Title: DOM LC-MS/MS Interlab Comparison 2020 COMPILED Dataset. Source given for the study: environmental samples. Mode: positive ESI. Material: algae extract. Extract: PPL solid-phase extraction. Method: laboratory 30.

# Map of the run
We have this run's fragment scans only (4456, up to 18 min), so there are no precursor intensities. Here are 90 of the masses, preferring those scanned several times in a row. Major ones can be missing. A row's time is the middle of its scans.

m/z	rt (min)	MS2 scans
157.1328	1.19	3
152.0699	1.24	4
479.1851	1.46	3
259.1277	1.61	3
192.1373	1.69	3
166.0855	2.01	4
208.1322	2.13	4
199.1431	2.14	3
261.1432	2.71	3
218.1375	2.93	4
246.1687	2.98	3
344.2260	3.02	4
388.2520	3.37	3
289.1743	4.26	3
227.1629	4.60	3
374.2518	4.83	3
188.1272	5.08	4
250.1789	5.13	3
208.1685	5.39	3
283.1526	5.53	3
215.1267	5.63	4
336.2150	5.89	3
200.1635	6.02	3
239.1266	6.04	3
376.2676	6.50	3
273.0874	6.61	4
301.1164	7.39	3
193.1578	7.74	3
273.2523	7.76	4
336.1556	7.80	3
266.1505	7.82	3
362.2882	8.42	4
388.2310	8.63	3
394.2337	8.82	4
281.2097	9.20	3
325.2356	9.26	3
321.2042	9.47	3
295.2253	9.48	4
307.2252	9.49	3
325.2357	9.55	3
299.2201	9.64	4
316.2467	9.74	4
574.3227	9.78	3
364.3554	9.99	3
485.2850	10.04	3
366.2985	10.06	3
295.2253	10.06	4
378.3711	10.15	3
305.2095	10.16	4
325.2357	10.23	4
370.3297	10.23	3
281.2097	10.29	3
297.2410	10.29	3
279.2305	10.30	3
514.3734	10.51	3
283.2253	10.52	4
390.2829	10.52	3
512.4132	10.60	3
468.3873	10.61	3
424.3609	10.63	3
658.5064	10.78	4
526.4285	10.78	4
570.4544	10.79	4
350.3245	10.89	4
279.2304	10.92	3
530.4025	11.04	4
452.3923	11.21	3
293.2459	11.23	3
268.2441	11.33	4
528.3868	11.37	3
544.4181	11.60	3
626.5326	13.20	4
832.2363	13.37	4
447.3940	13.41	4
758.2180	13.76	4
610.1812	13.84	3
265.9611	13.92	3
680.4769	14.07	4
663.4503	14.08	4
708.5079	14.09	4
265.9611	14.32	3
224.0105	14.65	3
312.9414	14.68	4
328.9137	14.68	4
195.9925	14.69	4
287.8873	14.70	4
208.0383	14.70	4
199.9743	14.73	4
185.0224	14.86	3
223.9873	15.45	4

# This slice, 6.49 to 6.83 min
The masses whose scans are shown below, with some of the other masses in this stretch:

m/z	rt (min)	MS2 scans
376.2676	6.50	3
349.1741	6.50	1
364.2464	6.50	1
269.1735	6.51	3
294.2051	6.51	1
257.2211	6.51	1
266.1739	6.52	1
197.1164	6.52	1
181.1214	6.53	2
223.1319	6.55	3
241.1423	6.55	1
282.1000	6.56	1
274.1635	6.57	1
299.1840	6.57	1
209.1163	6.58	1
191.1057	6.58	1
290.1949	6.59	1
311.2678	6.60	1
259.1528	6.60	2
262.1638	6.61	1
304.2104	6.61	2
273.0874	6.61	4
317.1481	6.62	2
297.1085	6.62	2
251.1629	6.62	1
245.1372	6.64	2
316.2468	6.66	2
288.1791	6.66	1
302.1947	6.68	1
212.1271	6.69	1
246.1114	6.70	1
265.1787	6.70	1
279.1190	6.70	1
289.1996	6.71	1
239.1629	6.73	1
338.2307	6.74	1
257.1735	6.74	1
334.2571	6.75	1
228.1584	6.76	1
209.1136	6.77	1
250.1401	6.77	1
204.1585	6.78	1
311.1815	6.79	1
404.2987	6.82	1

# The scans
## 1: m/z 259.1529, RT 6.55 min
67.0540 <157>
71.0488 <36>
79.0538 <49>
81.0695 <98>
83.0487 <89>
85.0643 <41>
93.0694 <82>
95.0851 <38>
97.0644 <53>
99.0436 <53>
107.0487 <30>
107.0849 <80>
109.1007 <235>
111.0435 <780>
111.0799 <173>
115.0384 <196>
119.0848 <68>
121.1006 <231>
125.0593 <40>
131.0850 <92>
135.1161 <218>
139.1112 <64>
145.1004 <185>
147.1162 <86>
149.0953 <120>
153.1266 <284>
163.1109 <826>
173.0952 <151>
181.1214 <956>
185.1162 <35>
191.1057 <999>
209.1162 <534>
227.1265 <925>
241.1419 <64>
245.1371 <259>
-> Ion C13H23O5+, likely [M+H]+ of C13H22O5; structure open. Estimated probability 1.00.
Peak assignments:
- 67.0540: C5H7+
- 79.0538: C6H7+
- 81.0695: C6H9+
- 83.0487: C5H7O+
- 85.0643: C5H9O+
- 93.0694: C7H9+
- 97.0644: C6H9O+
- 99.0436: C5H7O2+
- 107.0849: C8H11+
- 109.1007: C8H13+
- 111.0435: C6H7O2+
- 111.0799: C7H11O+
- 115.0384: C5H7O3+
- 119.0848: C9H11+
- 121.1006: C9H13+
- 131.0850: C10H11+
- 135.1161: C10H15+
- 139.1112: C9H15O+
- 145.1004: C11H13+
- 147.1162: C11H15+
- 149.0953: C10H13O+
- 153.1266: C10H17O+
- 163.1109: C11H15O+
- 173.0952: C12H13O+
- 181.1214: C11H17O2+ (loss of C2H6O3)
- 191.1057: C12H15O2+
- 209.1162: C12H17O3+
- 227.1265: C12H19O4+ (loss of CH4O)
- 241.1419: C13H21O4+ (loss of H2O)
- 245.1371: C12H21O5+ (loss of CH2)

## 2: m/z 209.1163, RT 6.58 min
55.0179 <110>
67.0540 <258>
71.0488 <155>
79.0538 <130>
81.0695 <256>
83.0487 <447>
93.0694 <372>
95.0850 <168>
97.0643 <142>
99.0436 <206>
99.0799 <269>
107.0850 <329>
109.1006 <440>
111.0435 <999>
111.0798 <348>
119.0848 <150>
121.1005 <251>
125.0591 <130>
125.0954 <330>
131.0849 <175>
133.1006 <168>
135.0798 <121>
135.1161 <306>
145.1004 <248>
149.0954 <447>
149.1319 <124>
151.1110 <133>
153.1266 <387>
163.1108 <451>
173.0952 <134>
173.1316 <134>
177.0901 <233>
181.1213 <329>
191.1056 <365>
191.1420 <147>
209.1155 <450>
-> Ion formula C12H17O3+; adduct and structure open. Estimated probability 1.00.
Peak assignments:
- 55.0179: C3H3O+
- 67.0540: C5H7+
- 71.0488: C4H7O+
- 79.0538: C6H7+
- 81.0695: C6H9+
- 83.0487: C5H7O+
- 93.0694: C7H9+
- 95.0850: C7H11+
- 97.0643: C6H9O+
- 99.0436: C5H7O2+
- 99.0799: C6H11O+
- 107.0850: C8H11+
- 109.1006: C8H13+
- 111.0435: C6H7O2+ (loss of C6H10O)
- 111.0798: C7H11O+ (loss of C5H6O2)
- 119.0848: C9H11+ (loss of C3H6O3)
- 121.1005: C9H13+ (loss of C3H4O3)
- 125.0591: C7H9O2+ (loss of C5H8O)
- 125.0954: C8H13O+ (loss of C4H4O2)
- 131.0849: C10H11+ (loss of C2H6O3)
- 133.1006: C10H13+ (loss of C2H4O3)
- 135.0798: C9H11O+ (loss of C3H6O2)
- 135.1161: C10H15+ (loss of C2H2O3)
- 145.1004: C11H13+ (loss of CH2O2 + H2O)
- 149.0954: C10H13O+ (loss of C2H4O2)
- 151.1110: C10H15O+ (loss of C2H2O2)
- 153.1266: C10H17O+ (loss of C2O2)
- 163.1108: C11H15O+ (loss of CH2O2)
- 173.0952: C12H13O+ (loss of 2 H2O)
- 177.0901: C11H13O2+ (loss of CH4O)
- 181.1213: C11H17O2+ (loss of CO)
- 191.1056: C12H15O2+ (loss of H2O)
- 209.1155: C12H17O3+ (precursor)

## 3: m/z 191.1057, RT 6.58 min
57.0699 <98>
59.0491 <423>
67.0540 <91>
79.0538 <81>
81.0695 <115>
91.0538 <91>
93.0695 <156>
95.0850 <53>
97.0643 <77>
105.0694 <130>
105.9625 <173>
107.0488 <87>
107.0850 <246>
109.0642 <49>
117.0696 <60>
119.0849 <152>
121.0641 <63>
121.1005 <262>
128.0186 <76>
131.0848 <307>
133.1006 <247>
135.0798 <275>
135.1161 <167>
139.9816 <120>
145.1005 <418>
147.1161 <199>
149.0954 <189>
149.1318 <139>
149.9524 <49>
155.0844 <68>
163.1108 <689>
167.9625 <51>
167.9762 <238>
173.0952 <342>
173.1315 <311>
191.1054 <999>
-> Ion formula C12H15O2+; adduct and structure open. Estimated probability 1.00.
Peak assignments:
- 57.0699: C4H9+
- 59.0491: C3H7O+
- 67.0540: C5H7+
- 79.0538: C6H7+
- 81.0695: C6H9+
- 91.0538: C7H7+
- 93.0695: C7H9+ (loss of C5H6O2)
- 95.0850: C7H11+ (loss of C5H4O2)
- 97.0643: C6H9O+ (loss of C6H6O)
- 105.0694: C8H9+ (loss of C4H6O2)
- 107.0488: C7H7O+ (loss of C5H8O)
- 107.0850: C8H11+ (loss of C4H4O2)
- 109.0642: C7H9O+ (loss of C5H6O)
- 117.0696: C9H9+ (loss of C3H6O2)
- 119.0849: C9H11+ (loss of C3H4O2)
- 121.0641: C8H9O+ (loss of C4H6O)
- 121.1005: C9H13+ (loss of C3H2O2)
- 131.0848: C10H11+ (loss of C2H4O2)
- 133.1006: C10H13+ (loss of C2H2O2)
- 135.0798: C9H11O+ (loss of C3H4O)
- 135.1161: C10H15+ (loss of C2O2)
- 145.1005: C11H13+ (loss of CH2O2)
- 147.1161: C11H15+ (loss of CO2)
- 149.0954: C10H13O+ (loss of C2H2O)
- 155.0844: C12H11+ (loss of 2 H2O)
- 163.1108: C11H15O+ (loss of CO)
- 173.0952: C12H13O+ (loss of H2O)
- 191.1054: C12H15O2+ (precursor)

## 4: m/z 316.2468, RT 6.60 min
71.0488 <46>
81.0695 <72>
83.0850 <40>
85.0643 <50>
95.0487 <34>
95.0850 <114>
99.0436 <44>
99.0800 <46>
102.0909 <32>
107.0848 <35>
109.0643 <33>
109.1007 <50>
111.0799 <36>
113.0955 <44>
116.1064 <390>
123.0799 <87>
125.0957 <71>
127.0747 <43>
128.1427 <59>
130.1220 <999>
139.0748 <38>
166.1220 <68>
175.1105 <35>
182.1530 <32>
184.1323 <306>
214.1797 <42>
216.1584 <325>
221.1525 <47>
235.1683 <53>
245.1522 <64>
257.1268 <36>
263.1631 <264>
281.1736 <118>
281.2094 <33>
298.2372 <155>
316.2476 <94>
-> Tentative composition C17H34NO4+. Estimated probability 0.88.
Peak assignments:
- 71.0488: C4H7O+
- 81.0695: C6H9+
- 85.0643: C5H9O+
- 95.0850: C7H11+
- 99.0436: C5H7O2+
- 99.0800: C6H11O+
- 109.1007: C8H13+
- 113.0955: C7H13O+
- 116.1064: C6H14NO+
- 123.0799: C8H11O+
- 125.0957: C8H13O+
- 127.0747: C7H11O2+
- 128.1427: C8H18N+
- 130.1220: C7H16NO+
- 166.1220: C10H16NO+
- 184.1323: C10H18NO2+
- 214.1797: C12H24NO2+
- 216.1584: C11H22NO3+
- 221.1525: C14H21O2+
- 235.1683: C15H23O2+
- 316.2476: C17H34NO4+ (precursor)

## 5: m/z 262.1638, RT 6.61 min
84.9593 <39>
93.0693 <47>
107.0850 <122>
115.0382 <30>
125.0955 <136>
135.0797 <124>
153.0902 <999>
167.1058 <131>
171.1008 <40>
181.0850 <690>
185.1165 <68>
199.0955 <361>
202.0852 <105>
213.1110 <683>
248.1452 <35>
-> Ion C12H24NO5+, likely [M+NH4]+ of C12H20O5; structure open. Estimated probability 0.99.
Chance of each structure for C12H20O5 [M+NH4]+:
- dimethyl 4-oxodecanedioate, COC(=O)CCCCCC(=O)CCC(=O)OC: 0.42
- dimethyl 5-oxodecanedioate, COC(=O)CCCCC(=O)CCCC(=O)OC: 0.04
- other: 0.54
Peak assignments:
- 93.0693: C7H9+
- 107.0850: C8H11+
- 125.0955: C8H13O+
- 135.0797: C9H11O+
- 153.0902: C9H13O2+
- 167.1058: C10H15O2+
- 181.0850: C10H13O3+
- 185.1165: C10H17O3+ (loss of C2H7NO2)
- 199.0955: C10H15O4+
- 213.1110: C11H17O4+

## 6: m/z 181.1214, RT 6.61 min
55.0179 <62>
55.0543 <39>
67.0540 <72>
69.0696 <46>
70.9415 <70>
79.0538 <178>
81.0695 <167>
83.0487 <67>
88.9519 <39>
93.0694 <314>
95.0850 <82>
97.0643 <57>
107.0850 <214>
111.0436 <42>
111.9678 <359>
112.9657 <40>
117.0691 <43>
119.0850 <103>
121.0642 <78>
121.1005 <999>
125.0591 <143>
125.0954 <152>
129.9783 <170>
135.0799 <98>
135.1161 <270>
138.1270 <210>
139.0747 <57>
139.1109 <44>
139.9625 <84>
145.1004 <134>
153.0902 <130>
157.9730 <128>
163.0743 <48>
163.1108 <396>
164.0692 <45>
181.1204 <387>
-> Ion formula C11H17O2+; adduct and structure open. Estimated probability 1.00.
Peak assignments:
- 55.0179: C3H3O+
- 67.0540: C5H7+
- 69.0696: C5H9+
- 79.0538: C6H7+
- 81.0695: C6H9+
- 83.0487: C5H7O+ (loss of C6H10O)
- 93.0694: C7H9+ (loss of C4H8O2)
- 95.0850: C7H11+ (loss of C4H6O2)
- 97.0643: C6H9O+ (loss of C5H8O)
- 107.0850: C8H11+ (loss of C3H6O2)
- 111.0436: C6H7O2+ (loss of C5H10)
- 117.0691: C9H9+
- 119.0850: C9H11+ (loss of C2H6O2)
- 121.0642: C8H9O+ (loss of C3H8O)
- 121.1005: C9H13+ (loss of C2H4O2)
- 125.0591: C7H9O2+ (loss of C4H8)
- 125.0954: C8H13O+ (loss of C3H4O)
- 135.0799: C9H11O+ (loss of C2H6O)
- 135.1161: C10H15+ (loss of CH2O2)
- 139.0747: C8H11O2+ (loss of C3H6)
- 139.1109: C9H15O+ (loss of C2H2O)
- 145.1004: C11H13+ (loss of 2 H2O)
- 153.0902: C9H13O2+ (loss of C2H4)
- 163.1108: C11H15O+ (loss of H2O)
- 181.1204: C11H17O2+ (precursor)

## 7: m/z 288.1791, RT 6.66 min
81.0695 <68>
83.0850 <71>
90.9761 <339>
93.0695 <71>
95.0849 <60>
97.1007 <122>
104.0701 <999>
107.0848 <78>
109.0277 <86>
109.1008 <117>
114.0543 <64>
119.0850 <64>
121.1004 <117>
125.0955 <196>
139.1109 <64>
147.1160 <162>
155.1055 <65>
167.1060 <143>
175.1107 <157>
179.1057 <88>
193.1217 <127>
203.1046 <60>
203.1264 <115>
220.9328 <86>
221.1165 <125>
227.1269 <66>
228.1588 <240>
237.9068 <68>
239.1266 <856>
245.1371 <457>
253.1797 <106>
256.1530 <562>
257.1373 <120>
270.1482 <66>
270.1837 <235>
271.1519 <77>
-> Ion formula C14H26NO5+; adduct and structure open. Estimated probability 1.00.
Peak assignments:
- 81.0695: C6H9+
- 83.0850: C6H11+
- 93.0695: C7H9+
- 95.0849: C7H11+
- 97.1007: C7H13+
- 104.0701: C4H10NO2+
- 107.0848: C8H11+
- 109.0277: C6H5O2+
- 109.1008: C8H13+
- 114.0543: C5H8NO2+
- 119.0850: C9H11+
- 121.1004: C9H13+
- 125.0955: C8H13O+
- 139.1109: C9H15O+
- 147.1160: C11H15+
- 155.1055: C9H15O2+
- 167.1060: C10H15O2+
- 175.1107: C12H15O+
- 179.1057: C11H15O2+
- 193.1217: C12H17O2+
- 203.1046: C13H15O2+
- 203.1264: C10H19O4+ (loss of C4H7NO)
- 221.1165: C13H17O3+
- 227.1269: C12H19O4+ (loss of C2H7NO)
- 228.1588: C12H22NO3+ (loss of C2H4O2)
- 239.1266: C13H19O4+
- 245.1371: C12H21O5+ (loss of C2H5N)
- 256.1530: C13H22NO4+ (loss of CH4O)
- 257.1373: C13H21O5+ (loss of CH5N)
- 271.1519: C14H23O5+ (loss of NH3)

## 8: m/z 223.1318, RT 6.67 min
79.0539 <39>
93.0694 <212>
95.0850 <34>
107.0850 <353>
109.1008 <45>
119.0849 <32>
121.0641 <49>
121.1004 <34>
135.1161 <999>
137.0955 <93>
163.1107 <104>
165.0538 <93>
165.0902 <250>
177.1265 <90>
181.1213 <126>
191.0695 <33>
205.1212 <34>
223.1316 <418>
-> Ion C13H19O3+, likely [M+H]+ of C13H18O3; structure open. Estimated probability 0.80.
Peak assignments:
- 93.0694: C7H9+
- 107.0850: C8H11+
- 109.1008: C8H13+
- 121.0641: C8H9O+
- 135.1161: C10H15+ (loss of C3H4O3)
- 137.0955: C9H13O+ (loss of C4H6O2)
- 163.1107: C11H15O+ (loss of C2H4O2)
- 165.0538: C9H9O3+ (loss of C4H10)
- 165.0902: C10H13O2+ (loss of C3H6O)
- 177.1265: C12H17O+ (loss of CH2O2)
- 181.1213: C11H17O2+ (loss of C2H2O)
- 223.1316: C13H19O3+ (precursor)

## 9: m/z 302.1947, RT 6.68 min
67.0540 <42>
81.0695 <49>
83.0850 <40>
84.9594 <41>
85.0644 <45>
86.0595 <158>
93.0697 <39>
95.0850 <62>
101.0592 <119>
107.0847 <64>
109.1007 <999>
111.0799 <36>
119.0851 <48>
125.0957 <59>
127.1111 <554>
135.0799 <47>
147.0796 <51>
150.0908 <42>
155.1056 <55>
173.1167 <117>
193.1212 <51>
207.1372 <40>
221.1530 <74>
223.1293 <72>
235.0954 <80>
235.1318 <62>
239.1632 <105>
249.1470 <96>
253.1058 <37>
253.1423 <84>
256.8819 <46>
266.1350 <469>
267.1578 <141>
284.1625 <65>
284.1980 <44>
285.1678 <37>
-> Ion C15H28NO5+, likely [M+NH4]+ of C15H24O5; structure open. Estimated probability 0.95.
Peak assignments:
- 67.0540: C5H7+
- 81.0695: C6H9+
- 83.0850: C6H11+
- 85.0644: C5H9O+
- 95.0850: C7H11+
- 101.0592: C5H9O2+
- 107.0847: C8H11+
- 109.1007: C8H13+
- 119.0851: C9H11+
- 125.0957: C8H13O+
- 127.1111: C8H15O+
- 135.0799: C9H11O+
- 147.0796: C10H11O+
- 150.0908: C9H12NO+
- 155.1056: C9H15O2+
- 173.1167: C9H17O3+
- 193.1212: C12H17O2+
- 207.1372: C13H19O2+
- 221.1530: C14H21O2+
- 235.1318: C14H19O3+
- 239.1632: C14H23O3+ (loss of CH5NO2)
- 249.1470: C15H21O3+ (loss of 2 H2O + NH3)
- 253.1423: C14H21O4+
- 267.1578: C15H23O4+ (loss of H2O + NH3)

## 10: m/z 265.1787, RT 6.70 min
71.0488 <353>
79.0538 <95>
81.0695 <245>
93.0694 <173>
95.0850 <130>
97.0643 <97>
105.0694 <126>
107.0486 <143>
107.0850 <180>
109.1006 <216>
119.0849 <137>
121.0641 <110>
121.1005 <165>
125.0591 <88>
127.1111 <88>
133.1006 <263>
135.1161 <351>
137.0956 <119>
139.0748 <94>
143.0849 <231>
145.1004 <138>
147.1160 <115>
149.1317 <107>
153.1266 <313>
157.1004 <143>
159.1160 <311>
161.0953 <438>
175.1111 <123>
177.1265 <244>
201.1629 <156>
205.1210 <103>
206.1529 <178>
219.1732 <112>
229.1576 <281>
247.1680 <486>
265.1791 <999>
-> Ion formula C16H25O3+; adduct and structure open. Estimated probability 1.00.
Peak assignments:
- 71.0488: C4H7O+
- 79.0538: C6H7+
- 81.0695: C6H9+
- 93.0694: C7H9+
- 95.0850: C7H11+
- 97.0643: C6H9O+
- 105.0694: C8H9+
- 107.0486: C7H7O+
- 107.0850: C8H11+
- 109.1006: C8H13+
- 119.0849: C9H11+
- 121.0641: C8H9O+
- 121.1005: C9H13+
- 125.0591: C7H9O2+
- 127.1111: C8H15O+
- 133.1006: C10H13+
- 135.1161: C10H15+
- 137.0956: C9H13O+
- 139.0748: C8H11O2+
- 143.0849: C11H11+
- 145.1004: C11H13+
- 147.1160: C11H15+
- 149.1317: C11H17+
- 153.1266: C10H17O+
- 159.1160: C12H15+
- 161.0953: C11H13O+
- 175.1111: C12H15O+ (loss of C4H10O2)
- 177.1265: C12H17O+ (loss of C4H8O2)
- 201.1629: C15H21+ (loss of CH2O2 + H2O)
- 205.1210: C13H17O2+ (loss of C3H8O)
- 219.1732: C15H23O+ (loss of CH2O2)
- 229.1576: C16H21O+ (loss of 2 H2O)
- 247.1680: C16H23O2+ (loss of H2O)
- 265.1791: C16H25O3+ (precursor)

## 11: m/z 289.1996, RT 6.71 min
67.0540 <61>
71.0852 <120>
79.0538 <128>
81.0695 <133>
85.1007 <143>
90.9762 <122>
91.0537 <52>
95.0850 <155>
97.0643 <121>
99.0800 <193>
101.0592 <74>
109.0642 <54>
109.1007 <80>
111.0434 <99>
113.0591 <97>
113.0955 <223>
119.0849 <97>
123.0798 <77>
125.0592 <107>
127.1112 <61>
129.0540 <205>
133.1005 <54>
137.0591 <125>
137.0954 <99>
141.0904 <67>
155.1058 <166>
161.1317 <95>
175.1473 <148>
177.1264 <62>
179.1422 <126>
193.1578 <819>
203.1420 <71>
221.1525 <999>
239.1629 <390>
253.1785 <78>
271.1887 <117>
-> Ion C15H29O5+, likely [M+H]+ of C15H28O5; structure open. Estimated probability 0.99.
Peak assignments:
- 67.0540: C5H7+
- 71.0852: C5H11+
- 79.0538: C6H7+
- 81.0695: C6H9+
- 85.1007: C6H13+
- 91.0537: C7H7+
- 95.0850: C7H11+
- 97.0643: C6H9O+
- 99.0800: C6H11O+
- 101.0592: C5H9O2+
- 109.0642: C7H9O+
- 109.1007: C8H13+
- 111.0434: C6H7O2+
- 113.0591: C6H9O2+
- 113.0955: C7H13O+
- 119.0849: C9H11+
- 123.0798: C8H11O+
- 125.0592: C7H9O2+
- 127.1112: C8H15O+
- 129.0540: C6H9O3+
- 133.1005: C10H13+
- 137.0591: C8H9O2+
- 137.0954: C9H13O+
- 141.0904: C8H13O2+
- 155.1058: C9H15O2+
- 161.1317: C12H17+
- 175.1473: C13H19+
- 177.1264: C12H17O+
- 179.1422: C12H19O+
- 193.1578: C13H21O+
- 203.1420: C14H19O+
- 221.1525: C14H21O2+
- 239.1629: C14H23O3+
- 253.1785: C15H25O3+ (loss of 2 H2O)
- 271.1887: C15H27O4+ (loss of H2O)

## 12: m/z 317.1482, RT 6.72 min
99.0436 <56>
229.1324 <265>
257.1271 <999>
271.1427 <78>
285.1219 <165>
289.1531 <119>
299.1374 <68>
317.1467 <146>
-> Ion formula C17H21N2O4+; adduct and structure open. Estimated probability 1.00. Likely class: Tetrapyrroles and derivatives.
Peak assignments:
- 99.0436: C5H7O2+
- 229.1324: C14H17N2O+ (loss of C3H4O3)
- 257.1271: C15H17N2O2+ (loss of C2H4O2)
- 271.1427: C16H19N2O2+ (loss of CH2O2)
- 285.1219: C16H17N2O3+ (loss of CH4O)
- 289.1531: C16H21N2O3+ (loss of CO)
- 299.1374: C17H19N2O3+ (loss of H2O)
- 317.1467: C17H21N2O4+ (precursor)

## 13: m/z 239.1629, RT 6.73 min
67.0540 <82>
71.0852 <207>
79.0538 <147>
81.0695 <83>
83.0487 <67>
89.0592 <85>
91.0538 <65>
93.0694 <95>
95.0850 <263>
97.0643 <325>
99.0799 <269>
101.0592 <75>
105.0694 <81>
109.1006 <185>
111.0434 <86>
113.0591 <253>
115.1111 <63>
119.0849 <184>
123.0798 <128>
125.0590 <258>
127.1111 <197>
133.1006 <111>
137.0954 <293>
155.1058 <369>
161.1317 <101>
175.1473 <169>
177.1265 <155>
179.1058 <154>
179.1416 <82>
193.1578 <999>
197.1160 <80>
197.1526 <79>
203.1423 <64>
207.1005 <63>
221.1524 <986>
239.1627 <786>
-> Ion formula C14H23O3+; adduct and structure open. Estimated probability 1.00.
Peak assignments:
- 67.0540: C5H7+
- 71.0852: C5H11+
- 79.0538: C6H7+
- 81.0695: C6H9+
- 83.0487: C5H7O+
- 91.0538: C7H7+
- 93.0694: C7H9+
- 95.0850: C7H11+
- 97.0643: C6H9O+
- 99.0799: C6H11O+
- 101.0592: C5H9O2+
- 105.0694: C8H9+
- 109.1006: C8H13+
- 111.0434: C6H7O2+
- 113.0591: C6H9O2+
- 115.1111: C7H15O+
- 119.0849: C9H11+
- 123.0798: C8H11O+
- 125.0590: C7H9O2+
- 127.1111: C8H15O+
- 133.1006: C10H13+
- 137.0954: C9H13O+
- 155.1058: C9H15O2+ (loss of C5H8O)
- 161.1317: C12H17+ (loss of C2H6O3)
- 175.1473: C13H19+ (loss of CH2O2 + H2O)
- 177.1265: C12H17O+ (loss of C2H6O2)
- 179.1058: C11H15O2+ (loss of C3H8O)
- 179.1416: C12H19O+ (loss of C2H4O2)
- 193.1578: C13H21O+ (loss of CH2O2)
- 197.1160: C11H17O3+ (loss of C3H6)
- 197.1526: C12H21O2+ (loss of C2H2O)
- 203.1423: C14H19O+ (loss of 2 H2O)
- 221.1524: C14H21O2+ (loss of H2O)
- 239.1627: C14H23O3+ (precursor)

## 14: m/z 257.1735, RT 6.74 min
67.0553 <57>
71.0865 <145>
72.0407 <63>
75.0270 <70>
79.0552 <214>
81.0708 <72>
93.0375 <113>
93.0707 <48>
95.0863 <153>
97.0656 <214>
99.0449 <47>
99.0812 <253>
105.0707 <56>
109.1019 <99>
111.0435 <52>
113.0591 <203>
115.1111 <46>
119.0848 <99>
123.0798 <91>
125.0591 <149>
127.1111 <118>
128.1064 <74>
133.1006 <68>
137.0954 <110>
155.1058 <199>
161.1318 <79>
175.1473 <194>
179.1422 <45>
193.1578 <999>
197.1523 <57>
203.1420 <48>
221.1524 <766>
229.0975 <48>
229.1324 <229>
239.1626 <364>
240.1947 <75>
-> Ion C14H25O4+, likely [M+H]+ of C14H24O4; structure open. Estimated probability 0.91.
Peak assignments:
- 111.0435: C6H7O2+
- 113.0591: C6H9O2+
- 115.1111: C7H15O+
- 119.0848: C9H11+
- 123.0798: C8H11O+
- 125.0591: C7H9O2+
- 127.1111: C8H15O+
- 133.1006: C10H13+
- 137.0954: C9H13O+
- 155.1058: C9H15O2+
- 161.1318: C12H17+
- 175.1473: C13H19+
- 179.1422: C12H19O+ (loss of C2H6O3)
- 193.1578: C13H21O+ (loss of CH2O2 + H2O)
- 197.1523: C12H21O2+ (loss of C2H4O2)
- 203.1420: C14H19O+ (loss of 3 H2O)
- 221.1524: C14H21O2+ (loss of 2 H2O)
- 239.1626: C14H23O3+ (loss of H2O)

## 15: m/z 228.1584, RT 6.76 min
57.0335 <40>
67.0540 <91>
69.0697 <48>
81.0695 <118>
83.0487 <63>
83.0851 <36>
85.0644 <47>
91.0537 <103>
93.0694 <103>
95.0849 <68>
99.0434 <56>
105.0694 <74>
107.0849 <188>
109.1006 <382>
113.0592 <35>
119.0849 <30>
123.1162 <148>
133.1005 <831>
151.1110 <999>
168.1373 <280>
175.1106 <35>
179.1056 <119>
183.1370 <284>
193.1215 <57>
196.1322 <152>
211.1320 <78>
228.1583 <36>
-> Ion formula C12H22NO3+; adduct and structure open. Estimated probability 1.00.
Peak assignments:
- 67.0540: C5H7+
- 69.0697: C5H9+
- 81.0695: C6H9+
- 83.0487: C5H7O+
- 85.0644: C5H9O+
- 91.0537: C7H7+
- 93.0694: C7H9+
- 95.0849: C7H11+
- 99.0434: C5H7O2+
- 105.0694: C8H9+
- 107.0849: C8H11+
- 109.1006: C8H13+
- 123.1162: C9H15+
- 133.1005: C10H13+
- 151.1110: C10H15O+ (loss of C2H7NO2)
- 168.1373: C10H18NO+ (loss of C2H4O2)
- 179.1056: C11H15O2+
- 183.1370: C11H19O2+ (loss of CH3NO)
- 193.1215: C12H17O2+ (loss of H2O + NH3)
- 196.1322: C11H18NO2+ (loss of CH4O)
- 211.1320: C12H19O3+ (loss of NH3)
- 228.1583: C12H22NO3+ (precursor)

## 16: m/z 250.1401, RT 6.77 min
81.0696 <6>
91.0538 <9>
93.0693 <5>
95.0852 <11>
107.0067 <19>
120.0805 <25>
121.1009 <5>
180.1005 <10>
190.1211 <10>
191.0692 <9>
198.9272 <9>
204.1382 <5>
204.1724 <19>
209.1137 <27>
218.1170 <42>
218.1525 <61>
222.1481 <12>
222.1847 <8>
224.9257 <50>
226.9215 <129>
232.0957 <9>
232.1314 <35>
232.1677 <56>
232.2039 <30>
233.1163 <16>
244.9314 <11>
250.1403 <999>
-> Tentative composition C12H21NNaO3+. Another ion of the same compound would help confirm this.

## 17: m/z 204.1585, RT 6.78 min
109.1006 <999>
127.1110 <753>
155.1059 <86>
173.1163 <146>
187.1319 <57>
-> Ion formula C10H22NO3+; adduct and structure open. Estimated probability 1.00.
Peak assignments:
- 109.1006: C8H13+
- 127.1110: C8H15O+ (loss of C2H7NO2)
- 155.1059: C9H15O2+
- 173.1163: C9H17O3+ (loss of CH5N)
- 187.1319: C10H19O3+ (loss of NH3)

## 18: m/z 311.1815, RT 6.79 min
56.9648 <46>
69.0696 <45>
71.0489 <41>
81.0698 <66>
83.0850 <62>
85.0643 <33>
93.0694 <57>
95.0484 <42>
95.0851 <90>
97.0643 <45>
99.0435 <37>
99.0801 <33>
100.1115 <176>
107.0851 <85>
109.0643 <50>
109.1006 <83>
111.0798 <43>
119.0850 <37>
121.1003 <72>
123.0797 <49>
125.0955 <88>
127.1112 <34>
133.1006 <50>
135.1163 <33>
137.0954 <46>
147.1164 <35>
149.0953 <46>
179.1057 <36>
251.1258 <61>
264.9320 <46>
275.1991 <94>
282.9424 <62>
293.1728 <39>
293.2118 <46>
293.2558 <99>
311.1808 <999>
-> Elutes with scan 11, and together they fit one molecule, C15H28O5, as [M+H]+ there and [M+Na]+ here. That would make the ion C15H28NaO5+.
Peak assignments:
- 69.0696: C5H9+
- 71.0489: C4H7O+
- 81.0698: C6H9+
- 83.0850: C6H11+
- 85.0643: C5H9O+
- 93.0694: C7H9+
- 95.0484: C6H7O+
- 95.0851: C7H11+
- 97.0643: C6H9O+
- 99.0435: C5H7O2+
- 99.0801: C6H11O+
- 107.0851: C8H11+
- 109.0643: C7H9O+
- 109.1006: C8H13+
- 111.0798: C7H11O+
- 119.0850: C9H11+
- 121.1003: C9H13+
- 123.0797: C8H11O+
- 125.0955: C8H13O+
- 127.1112: C8H15O+
- 133.1006: C10H13+
- 135.1163: C10H15+
- 137.0954: C9H13O+
- 147.1164: C11H15+
- 149.0953: C10H13O+
- 311.1808: C15H28NaO5+ (precursor)

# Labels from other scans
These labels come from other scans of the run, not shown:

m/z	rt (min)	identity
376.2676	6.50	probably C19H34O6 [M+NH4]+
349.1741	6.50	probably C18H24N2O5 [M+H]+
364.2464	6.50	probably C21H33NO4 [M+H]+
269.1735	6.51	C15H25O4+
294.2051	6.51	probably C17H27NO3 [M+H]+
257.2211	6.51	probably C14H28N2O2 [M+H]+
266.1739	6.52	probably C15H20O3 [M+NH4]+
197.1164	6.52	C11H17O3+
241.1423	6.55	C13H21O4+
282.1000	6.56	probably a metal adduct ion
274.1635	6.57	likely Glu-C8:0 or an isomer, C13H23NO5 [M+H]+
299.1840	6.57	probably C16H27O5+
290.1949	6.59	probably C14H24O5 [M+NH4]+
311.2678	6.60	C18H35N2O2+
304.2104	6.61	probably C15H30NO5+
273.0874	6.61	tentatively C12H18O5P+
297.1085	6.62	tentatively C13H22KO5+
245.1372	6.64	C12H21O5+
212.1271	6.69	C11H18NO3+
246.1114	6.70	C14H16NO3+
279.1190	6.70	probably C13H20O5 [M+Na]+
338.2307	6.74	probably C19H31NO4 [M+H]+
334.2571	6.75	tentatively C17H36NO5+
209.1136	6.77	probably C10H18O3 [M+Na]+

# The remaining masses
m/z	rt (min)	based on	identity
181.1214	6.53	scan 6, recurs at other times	C11H17O2+ (perhaps background, or a peak's tail)
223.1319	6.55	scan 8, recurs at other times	probably C13H18O3 [M+H]+ (perhaps background, or a peak's tail)
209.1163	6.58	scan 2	C12H17O3+
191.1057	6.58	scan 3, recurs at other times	C12H15O2+ (perhaps background, or a peak's tail)
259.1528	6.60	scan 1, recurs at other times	probably C13H22O5 [M+H]+ (perhaps background, or a peak's tail)
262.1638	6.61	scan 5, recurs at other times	probably C12H20O5 [M+NH4]+ (perhaps background, or a peak's tail)
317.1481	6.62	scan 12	C17H21N2O4+
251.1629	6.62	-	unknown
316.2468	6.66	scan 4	tentatively C17H34NO4+
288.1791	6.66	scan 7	C14H26NO5+
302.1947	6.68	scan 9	probably C15H24O5 [M+NH4]+
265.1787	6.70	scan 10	C16H25O3+
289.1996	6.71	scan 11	probably C15H28O5 [M+H]+
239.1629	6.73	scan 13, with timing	probably [M+H-H2O]+ of the molecule that gives 257.1735 (C14H24O4)
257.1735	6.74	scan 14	probably C14H24O4 [M+H]+
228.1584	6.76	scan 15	C12H22NO3+
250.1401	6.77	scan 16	tentatively C12H21NNaO3+
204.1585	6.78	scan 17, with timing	probably [M+NH4]+ of the molecule that gives 209.1136 (C10H18O3)
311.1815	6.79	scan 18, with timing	probably [M+Na]+ of the molecule that gives 289.1996 (C15H28O5)
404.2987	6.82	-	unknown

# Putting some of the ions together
- At 6.71 min, 2 masses probably come from one molecule, C15H28O5: 289.1996 [M+H]+ and 311.1815 [M+Na]+.
- At 6.74 min, 2 masses probably come from one molecule, C14H24O4: 257.1735 [M+H]+ and 239.1629 [M+H-H2O]+.
- At 6.77 min, 2 masses probably come from one molecule, C10H18O3: 209.1136 [M+Na]+ and 204.1585 [M+NH4]+.